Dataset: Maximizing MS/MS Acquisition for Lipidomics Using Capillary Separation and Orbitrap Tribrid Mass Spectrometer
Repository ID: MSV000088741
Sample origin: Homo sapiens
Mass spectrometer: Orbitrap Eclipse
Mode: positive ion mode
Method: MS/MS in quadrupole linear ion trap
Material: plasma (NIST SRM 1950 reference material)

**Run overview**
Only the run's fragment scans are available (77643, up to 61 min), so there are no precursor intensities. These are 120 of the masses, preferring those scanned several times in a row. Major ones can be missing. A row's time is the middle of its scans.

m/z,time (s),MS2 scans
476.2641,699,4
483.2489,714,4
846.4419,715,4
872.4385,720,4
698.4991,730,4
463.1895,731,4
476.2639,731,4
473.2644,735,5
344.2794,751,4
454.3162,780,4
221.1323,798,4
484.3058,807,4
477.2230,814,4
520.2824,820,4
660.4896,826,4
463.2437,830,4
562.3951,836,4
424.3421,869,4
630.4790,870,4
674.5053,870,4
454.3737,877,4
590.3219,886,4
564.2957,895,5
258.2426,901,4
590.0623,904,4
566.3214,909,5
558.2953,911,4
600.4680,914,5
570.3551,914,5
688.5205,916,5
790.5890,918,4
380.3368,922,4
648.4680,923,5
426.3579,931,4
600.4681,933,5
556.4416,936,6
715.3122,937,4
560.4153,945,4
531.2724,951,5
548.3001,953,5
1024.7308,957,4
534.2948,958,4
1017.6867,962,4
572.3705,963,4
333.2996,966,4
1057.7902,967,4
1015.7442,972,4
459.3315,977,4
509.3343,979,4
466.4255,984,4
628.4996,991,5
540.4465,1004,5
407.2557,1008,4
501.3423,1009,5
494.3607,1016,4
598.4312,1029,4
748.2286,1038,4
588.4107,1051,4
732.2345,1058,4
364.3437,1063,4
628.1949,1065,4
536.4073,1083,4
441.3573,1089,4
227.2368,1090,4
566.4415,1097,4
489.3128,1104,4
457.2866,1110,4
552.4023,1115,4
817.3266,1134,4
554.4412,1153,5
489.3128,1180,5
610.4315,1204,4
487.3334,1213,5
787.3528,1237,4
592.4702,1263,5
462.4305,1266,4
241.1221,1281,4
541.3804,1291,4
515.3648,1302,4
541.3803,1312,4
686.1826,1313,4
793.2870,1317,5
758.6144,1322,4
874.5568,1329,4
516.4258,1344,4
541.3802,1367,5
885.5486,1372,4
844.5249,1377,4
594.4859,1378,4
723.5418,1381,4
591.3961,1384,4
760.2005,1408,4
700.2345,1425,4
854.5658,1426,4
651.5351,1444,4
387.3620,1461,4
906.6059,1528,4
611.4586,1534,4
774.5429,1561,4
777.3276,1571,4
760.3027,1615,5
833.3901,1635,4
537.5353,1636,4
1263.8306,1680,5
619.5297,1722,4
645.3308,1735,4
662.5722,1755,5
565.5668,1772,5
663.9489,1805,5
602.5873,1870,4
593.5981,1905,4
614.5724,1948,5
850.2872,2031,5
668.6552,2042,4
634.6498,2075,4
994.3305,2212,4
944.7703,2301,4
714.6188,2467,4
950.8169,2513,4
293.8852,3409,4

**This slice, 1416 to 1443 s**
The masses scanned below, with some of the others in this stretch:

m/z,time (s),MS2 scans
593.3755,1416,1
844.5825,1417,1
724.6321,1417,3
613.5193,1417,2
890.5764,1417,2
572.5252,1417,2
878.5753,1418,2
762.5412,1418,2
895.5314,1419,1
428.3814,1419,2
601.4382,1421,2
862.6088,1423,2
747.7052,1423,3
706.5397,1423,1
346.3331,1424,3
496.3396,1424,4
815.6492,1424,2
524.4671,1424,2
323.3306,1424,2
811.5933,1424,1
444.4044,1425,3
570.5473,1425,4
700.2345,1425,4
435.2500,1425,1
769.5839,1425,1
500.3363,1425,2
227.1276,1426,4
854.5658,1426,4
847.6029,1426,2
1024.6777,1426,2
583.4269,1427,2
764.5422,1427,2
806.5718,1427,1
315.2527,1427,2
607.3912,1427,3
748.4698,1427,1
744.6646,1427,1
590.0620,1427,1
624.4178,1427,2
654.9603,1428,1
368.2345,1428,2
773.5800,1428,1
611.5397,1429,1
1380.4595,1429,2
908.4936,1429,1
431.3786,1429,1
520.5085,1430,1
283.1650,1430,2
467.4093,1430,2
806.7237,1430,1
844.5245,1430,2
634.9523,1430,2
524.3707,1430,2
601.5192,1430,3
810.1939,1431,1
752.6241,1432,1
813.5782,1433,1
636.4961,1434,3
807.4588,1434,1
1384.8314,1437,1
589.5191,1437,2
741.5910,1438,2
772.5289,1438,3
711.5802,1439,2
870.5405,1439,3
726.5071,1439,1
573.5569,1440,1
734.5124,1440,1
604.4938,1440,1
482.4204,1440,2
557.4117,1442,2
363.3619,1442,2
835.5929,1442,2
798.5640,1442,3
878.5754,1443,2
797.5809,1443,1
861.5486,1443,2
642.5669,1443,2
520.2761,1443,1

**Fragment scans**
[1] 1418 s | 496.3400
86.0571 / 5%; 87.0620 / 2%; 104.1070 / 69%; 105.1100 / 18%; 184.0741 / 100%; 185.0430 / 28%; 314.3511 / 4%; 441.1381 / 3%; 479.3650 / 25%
[M+H]+ of LPC 16:0, C24H50NO7P (rule-based lipid annotation).
Fragment ions: 104.1070 = C5H14NO+

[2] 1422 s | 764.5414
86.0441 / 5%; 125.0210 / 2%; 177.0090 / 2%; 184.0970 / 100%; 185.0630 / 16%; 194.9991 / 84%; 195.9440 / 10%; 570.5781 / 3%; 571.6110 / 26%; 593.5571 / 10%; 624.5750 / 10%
Tentatively the lipid PS 34:0 (C40H78NO10P, [M+H]+). This scan alone may not settle the call.
Fragment ions: 184.0970 = C9H14NO3+

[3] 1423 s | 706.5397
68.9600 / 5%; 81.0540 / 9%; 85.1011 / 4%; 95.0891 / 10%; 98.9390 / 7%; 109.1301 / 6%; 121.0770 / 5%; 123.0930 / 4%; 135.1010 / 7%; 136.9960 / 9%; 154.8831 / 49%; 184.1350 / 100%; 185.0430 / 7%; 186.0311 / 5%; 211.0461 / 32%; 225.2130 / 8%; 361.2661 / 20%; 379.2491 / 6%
Best ion formula, uncertain: C38H77NO8P+. This scan alone may not settle the call.

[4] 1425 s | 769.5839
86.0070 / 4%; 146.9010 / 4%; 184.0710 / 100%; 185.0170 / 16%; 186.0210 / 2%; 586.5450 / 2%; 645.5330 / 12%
Best ion formula, uncertain: C43H82N2O7P+.

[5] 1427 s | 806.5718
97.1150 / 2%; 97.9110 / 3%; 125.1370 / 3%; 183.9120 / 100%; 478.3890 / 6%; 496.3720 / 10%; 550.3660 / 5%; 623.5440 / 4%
Best ion formula, uncertain: C46H81NO8P+. This scan alone may not settle the call. Some main peaks are unassigned, so the spectrum may be mixed.

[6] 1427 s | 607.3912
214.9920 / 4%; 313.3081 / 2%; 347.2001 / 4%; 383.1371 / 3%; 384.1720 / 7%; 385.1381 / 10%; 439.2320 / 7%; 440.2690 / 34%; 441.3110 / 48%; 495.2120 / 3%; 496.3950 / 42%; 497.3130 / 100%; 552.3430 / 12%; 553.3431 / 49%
Best ion formula, uncertain: C38H56O4P+. This scan alone may not settle the call.

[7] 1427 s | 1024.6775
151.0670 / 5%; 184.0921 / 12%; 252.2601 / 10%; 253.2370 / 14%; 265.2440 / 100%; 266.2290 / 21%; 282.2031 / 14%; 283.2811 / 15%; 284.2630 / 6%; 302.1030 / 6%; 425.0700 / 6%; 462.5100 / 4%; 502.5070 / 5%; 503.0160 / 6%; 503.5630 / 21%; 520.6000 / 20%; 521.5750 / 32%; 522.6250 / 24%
Best ion formula, uncertain: C52H98NO18+. This scan alone may not settle the call. Some main peaks are unassigned, so the spectrum may be mixed.

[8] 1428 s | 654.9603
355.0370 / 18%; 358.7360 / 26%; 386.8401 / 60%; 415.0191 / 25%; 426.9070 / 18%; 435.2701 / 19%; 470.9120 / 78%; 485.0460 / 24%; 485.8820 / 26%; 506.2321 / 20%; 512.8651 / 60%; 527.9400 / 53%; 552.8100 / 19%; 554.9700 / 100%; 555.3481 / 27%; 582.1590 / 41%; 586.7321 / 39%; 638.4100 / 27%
Likely inorganic or metal-containing ion.

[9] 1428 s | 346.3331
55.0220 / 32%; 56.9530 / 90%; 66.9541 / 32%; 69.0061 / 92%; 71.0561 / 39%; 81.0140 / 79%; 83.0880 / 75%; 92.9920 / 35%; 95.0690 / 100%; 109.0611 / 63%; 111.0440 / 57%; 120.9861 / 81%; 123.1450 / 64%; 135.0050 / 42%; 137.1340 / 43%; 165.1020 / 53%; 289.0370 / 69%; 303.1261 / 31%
No confident match or formula.

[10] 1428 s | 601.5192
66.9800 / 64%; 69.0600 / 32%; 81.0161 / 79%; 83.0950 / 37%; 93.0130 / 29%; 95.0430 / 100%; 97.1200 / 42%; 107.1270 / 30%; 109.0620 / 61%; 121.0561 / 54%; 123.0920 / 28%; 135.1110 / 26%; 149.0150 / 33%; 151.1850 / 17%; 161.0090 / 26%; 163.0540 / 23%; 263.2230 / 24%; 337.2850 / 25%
Ion formula C39H69O4+; adduct and structure open. This scan alone may not settle the call. Some main peaks are unassigned, so the spectrum may be mixed.

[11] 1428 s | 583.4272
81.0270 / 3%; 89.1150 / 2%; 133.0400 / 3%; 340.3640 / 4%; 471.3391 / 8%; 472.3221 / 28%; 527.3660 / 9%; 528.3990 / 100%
Best ion formula, uncertain: C37H60O3P+. This scan alone may not settle the call.

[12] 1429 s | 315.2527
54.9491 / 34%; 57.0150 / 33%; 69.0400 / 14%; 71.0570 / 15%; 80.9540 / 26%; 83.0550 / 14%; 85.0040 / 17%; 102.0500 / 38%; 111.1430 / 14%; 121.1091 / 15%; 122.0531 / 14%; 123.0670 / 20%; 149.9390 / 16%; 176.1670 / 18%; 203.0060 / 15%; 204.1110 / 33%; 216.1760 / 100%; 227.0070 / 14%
Best ion formula, uncertain: C18H35O4+. This scan alone may not settle the call. Some main peaks are unassigned, so the spectrum may be mixed.

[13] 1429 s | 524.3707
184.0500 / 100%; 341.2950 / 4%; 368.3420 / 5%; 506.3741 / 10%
Ion formula C26H55NO7P+; adduct and structure open. This scan alone may not settle the call.

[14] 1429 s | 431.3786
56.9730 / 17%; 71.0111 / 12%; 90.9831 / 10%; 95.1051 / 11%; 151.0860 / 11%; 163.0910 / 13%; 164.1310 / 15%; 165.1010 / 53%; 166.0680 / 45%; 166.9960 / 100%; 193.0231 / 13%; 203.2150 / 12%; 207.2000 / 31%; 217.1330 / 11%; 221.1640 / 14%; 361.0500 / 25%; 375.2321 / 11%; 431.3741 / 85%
Unassigned.

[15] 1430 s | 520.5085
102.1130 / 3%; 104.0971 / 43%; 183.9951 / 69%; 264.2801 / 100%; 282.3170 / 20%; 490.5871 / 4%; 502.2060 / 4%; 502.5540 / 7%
Best ion formula, uncertain: C34H66NO2+.

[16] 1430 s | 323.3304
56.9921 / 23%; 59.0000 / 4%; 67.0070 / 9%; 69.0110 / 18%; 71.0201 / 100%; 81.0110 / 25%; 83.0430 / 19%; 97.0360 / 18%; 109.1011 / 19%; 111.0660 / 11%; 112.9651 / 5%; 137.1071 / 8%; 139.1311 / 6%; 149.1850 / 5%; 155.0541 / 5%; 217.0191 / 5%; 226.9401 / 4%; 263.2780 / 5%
Unknown.

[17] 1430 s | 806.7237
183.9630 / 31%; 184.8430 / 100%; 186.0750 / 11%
Best ion formula, uncertain: C50H96NO6+. Some main peaks are unassigned, so the spectrum may be mixed.

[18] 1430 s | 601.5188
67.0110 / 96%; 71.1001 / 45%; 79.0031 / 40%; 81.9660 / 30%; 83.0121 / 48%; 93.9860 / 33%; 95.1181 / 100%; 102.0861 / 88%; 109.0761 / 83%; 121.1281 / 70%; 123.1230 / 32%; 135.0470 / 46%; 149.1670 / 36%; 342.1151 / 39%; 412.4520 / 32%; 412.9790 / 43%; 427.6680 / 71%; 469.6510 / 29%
Ion formula C39H69O4+; adduct and structure open. This scan alone may not settle the call. Some main peaks are unassigned, so the spectrum may be mixed.

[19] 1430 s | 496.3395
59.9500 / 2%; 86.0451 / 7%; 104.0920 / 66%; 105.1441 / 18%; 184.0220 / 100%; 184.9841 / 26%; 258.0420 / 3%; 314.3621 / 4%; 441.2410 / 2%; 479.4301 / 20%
Ion formula C24H51NO7P+; adduct and structure open. This scan alone may not settle the call. Some main peaks are unassigned, so the spectrum may be mixed.

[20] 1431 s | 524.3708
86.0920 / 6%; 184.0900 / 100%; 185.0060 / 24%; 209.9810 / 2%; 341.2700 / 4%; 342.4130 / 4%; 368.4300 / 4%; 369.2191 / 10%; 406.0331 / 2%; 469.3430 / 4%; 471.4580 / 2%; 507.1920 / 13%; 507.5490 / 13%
Best ion formula, uncertain: C26H55NO7P+. This scan alone may not settle the call.

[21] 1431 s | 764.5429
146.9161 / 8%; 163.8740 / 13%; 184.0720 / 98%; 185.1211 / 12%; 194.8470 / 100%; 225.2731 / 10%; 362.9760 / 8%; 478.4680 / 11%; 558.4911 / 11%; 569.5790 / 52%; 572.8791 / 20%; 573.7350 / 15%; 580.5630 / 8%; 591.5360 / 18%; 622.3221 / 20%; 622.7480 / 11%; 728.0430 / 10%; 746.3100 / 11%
Best ion formula, uncertain: C40H79NO10P+.

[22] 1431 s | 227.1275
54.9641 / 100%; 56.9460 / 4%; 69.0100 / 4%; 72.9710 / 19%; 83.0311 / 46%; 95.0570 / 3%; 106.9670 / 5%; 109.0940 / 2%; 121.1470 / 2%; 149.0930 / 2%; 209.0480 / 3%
Ion formula C12H19O4+; adduct and structure open. This scan alone may not settle the call. Some main peaks are unassigned, so the spectrum may be mixed.

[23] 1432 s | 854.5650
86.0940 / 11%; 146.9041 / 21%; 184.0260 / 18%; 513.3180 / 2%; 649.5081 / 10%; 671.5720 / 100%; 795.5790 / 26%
Ion formula C48H82NNaO8P+; adduct and structure open. This scan alone may not settle the call.

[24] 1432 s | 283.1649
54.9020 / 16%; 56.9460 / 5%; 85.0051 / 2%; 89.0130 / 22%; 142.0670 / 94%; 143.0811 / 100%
Best ion formula, uncertain: C14H23N2O4+. This scan alone may not settle the call.
Structure candidates for C7H11NO2 [2M+H]+, most likely first: 0.24 1-morpholin-4-ylprop-2-en-1-one, C=CC(=O)N1CCOCC1 | 0.76 not listed
Fragment ions: 143.0811 = C6H11N2O2+

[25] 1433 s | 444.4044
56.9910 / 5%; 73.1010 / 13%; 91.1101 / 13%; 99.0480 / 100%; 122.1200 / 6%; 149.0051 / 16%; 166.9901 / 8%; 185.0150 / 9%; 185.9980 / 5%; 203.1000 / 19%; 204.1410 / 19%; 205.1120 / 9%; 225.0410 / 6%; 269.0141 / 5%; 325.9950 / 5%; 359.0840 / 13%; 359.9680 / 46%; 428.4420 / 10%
Ion formula C26H54NO4+; adduct and structure open. This scan alone may not settle the call. Some main peaks are unassigned, so the spectrum may be mixed.

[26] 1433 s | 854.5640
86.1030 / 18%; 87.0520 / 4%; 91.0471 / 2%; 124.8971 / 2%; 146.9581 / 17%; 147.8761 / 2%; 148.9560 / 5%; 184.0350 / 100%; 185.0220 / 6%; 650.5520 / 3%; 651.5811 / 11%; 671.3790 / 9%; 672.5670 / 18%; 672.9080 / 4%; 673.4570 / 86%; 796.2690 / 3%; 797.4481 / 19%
Best ion formula, uncertain: C48H82NNaO8P+. This scan alone may not settle the call.

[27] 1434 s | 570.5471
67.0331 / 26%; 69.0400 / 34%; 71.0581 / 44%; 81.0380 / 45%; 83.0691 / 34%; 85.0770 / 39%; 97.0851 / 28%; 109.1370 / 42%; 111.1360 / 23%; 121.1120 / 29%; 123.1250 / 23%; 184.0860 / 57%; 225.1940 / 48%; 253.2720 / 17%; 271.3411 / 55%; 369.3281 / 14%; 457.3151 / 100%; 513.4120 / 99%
Unknown.

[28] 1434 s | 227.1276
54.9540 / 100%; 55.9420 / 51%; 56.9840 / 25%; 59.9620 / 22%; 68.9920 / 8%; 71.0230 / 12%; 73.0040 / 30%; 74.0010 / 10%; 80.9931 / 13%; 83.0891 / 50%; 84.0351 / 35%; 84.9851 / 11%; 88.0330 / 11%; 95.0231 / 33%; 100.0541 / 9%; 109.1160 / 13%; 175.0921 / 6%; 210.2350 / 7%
Ion formula C12H19O4+; adduct and structure open. This scan alone may not settle the call. Some main peaks are unassigned, so the spectrum may be mixed.

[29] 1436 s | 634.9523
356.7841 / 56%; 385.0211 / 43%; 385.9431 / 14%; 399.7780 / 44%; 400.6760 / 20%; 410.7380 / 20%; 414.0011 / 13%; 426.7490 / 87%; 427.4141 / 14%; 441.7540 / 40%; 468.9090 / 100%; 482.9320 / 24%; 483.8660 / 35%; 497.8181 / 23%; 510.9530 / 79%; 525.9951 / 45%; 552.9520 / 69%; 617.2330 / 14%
Likely inorganic or metal-containing ion.

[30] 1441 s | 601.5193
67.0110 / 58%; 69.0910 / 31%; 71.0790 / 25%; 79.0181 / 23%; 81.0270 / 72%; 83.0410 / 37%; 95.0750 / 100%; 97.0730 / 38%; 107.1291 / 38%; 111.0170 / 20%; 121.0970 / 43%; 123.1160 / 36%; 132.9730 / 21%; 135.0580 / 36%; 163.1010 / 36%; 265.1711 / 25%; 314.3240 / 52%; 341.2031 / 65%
No annotation.

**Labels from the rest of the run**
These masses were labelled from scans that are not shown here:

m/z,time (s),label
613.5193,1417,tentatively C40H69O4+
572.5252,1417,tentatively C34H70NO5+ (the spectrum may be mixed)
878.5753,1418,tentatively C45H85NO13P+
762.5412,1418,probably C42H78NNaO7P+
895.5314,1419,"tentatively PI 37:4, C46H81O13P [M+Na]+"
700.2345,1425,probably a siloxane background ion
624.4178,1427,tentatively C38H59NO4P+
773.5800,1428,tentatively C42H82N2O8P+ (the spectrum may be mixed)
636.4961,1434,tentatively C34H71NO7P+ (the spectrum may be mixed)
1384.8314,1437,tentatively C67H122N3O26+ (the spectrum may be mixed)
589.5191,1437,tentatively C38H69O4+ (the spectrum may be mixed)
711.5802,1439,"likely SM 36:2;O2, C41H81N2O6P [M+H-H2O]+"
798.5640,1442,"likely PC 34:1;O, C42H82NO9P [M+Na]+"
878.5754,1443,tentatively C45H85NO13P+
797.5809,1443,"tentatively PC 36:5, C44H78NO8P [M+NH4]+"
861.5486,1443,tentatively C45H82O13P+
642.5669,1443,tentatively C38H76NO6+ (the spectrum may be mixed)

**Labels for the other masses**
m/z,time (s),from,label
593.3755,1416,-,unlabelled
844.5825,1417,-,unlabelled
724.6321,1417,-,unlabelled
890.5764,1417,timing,probably [M+NH4]+ of the molecule that gives 895.5314 (tentatively PI 37:4)
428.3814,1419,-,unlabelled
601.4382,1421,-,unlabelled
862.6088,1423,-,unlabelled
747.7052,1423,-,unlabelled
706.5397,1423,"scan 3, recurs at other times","tentatively C38H77NO8P+ (perhaps background, or a peak's tail)"
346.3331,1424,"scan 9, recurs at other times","unlabelled (perhaps background, or a peak's tail)"
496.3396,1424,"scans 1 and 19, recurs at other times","LPC 16:0, C24H50NO7P [M+H]+ (perhaps background, or a peak's tail)"
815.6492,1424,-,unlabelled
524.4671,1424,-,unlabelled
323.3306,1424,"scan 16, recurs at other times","unlabelled (perhaps background, or a peak's tail)"
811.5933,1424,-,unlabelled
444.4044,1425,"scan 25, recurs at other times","probably C26H54NO4+ (the spectrum may be mixed) (perhaps background, or a peak's tail)"
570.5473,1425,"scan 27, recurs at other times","unlabelled (perhaps background, or a peak's tail)"
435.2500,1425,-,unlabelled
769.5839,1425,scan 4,tentatively C43H82N2O7P+
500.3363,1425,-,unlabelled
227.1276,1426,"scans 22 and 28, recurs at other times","probably C12H19O4+ (the spectrum may be mixed) (perhaps background, or a peak's tail)"
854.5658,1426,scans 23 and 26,probably C48H82NNaO8P+
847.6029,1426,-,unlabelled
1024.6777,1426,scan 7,tentatively C52H98NO18+ (the spectrum may be mixed)
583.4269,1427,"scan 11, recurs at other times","tentatively C37H60O3P+ (perhaps background, or a peak's tail)"
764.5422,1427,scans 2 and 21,"tentatively PS 34:0, C40H78NO10P [M+H]+"
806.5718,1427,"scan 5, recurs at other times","tentatively C46H81NO8P+ (the spectrum may be mixed) (perhaps background, or a peak's tail)"
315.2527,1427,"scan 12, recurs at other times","tentatively C18H35O4+ (the spectrum may be mixed) (perhaps background, or a peak's tail)"
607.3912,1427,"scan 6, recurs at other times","tentatively C38H56O4P+ (perhaps background, or a peak's tail)"
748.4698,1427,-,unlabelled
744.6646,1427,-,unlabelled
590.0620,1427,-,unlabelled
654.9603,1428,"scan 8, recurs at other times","probably an inorganic or metal-containing ion (perhaps background, or a peak's tail)"
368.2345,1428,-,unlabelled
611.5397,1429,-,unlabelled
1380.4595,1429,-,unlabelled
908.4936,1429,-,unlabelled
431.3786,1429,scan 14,unlabelled
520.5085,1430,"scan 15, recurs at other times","tentatively C34H66NO2+ (perhaps background, or a peak's tail)"
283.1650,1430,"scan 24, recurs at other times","tentatively C14H23N2O4+ (perhaps background, or a peak's tail)"
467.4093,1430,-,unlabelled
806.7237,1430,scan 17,tentatively C50H96NO6+ (the spectrum may be mixed)
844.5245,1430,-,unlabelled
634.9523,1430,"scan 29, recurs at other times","probably an inorganic or metal-containing ion (perhaps background, or a peak's tail)"
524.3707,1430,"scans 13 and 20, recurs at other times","probably C26H55NO7P+ (perhaps background, or a peak's tail)"
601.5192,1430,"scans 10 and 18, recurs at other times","probably C39H69O4+ (the spectrum may be mixed) (perhaps background, or a peak's tail)"
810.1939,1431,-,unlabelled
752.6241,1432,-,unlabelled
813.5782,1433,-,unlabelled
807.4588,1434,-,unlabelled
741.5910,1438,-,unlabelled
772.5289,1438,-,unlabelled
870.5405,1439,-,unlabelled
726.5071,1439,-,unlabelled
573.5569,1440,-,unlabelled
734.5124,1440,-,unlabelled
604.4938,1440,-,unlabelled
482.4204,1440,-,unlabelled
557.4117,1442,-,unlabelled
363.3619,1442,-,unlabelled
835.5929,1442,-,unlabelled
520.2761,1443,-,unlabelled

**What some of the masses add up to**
- At 1419 s, 2 masses probably come from one molecule, tentatively PI 37:4 (C46H81O13P): 895.5314 [M+Na]+ and 890.5764 [M+NH4]+.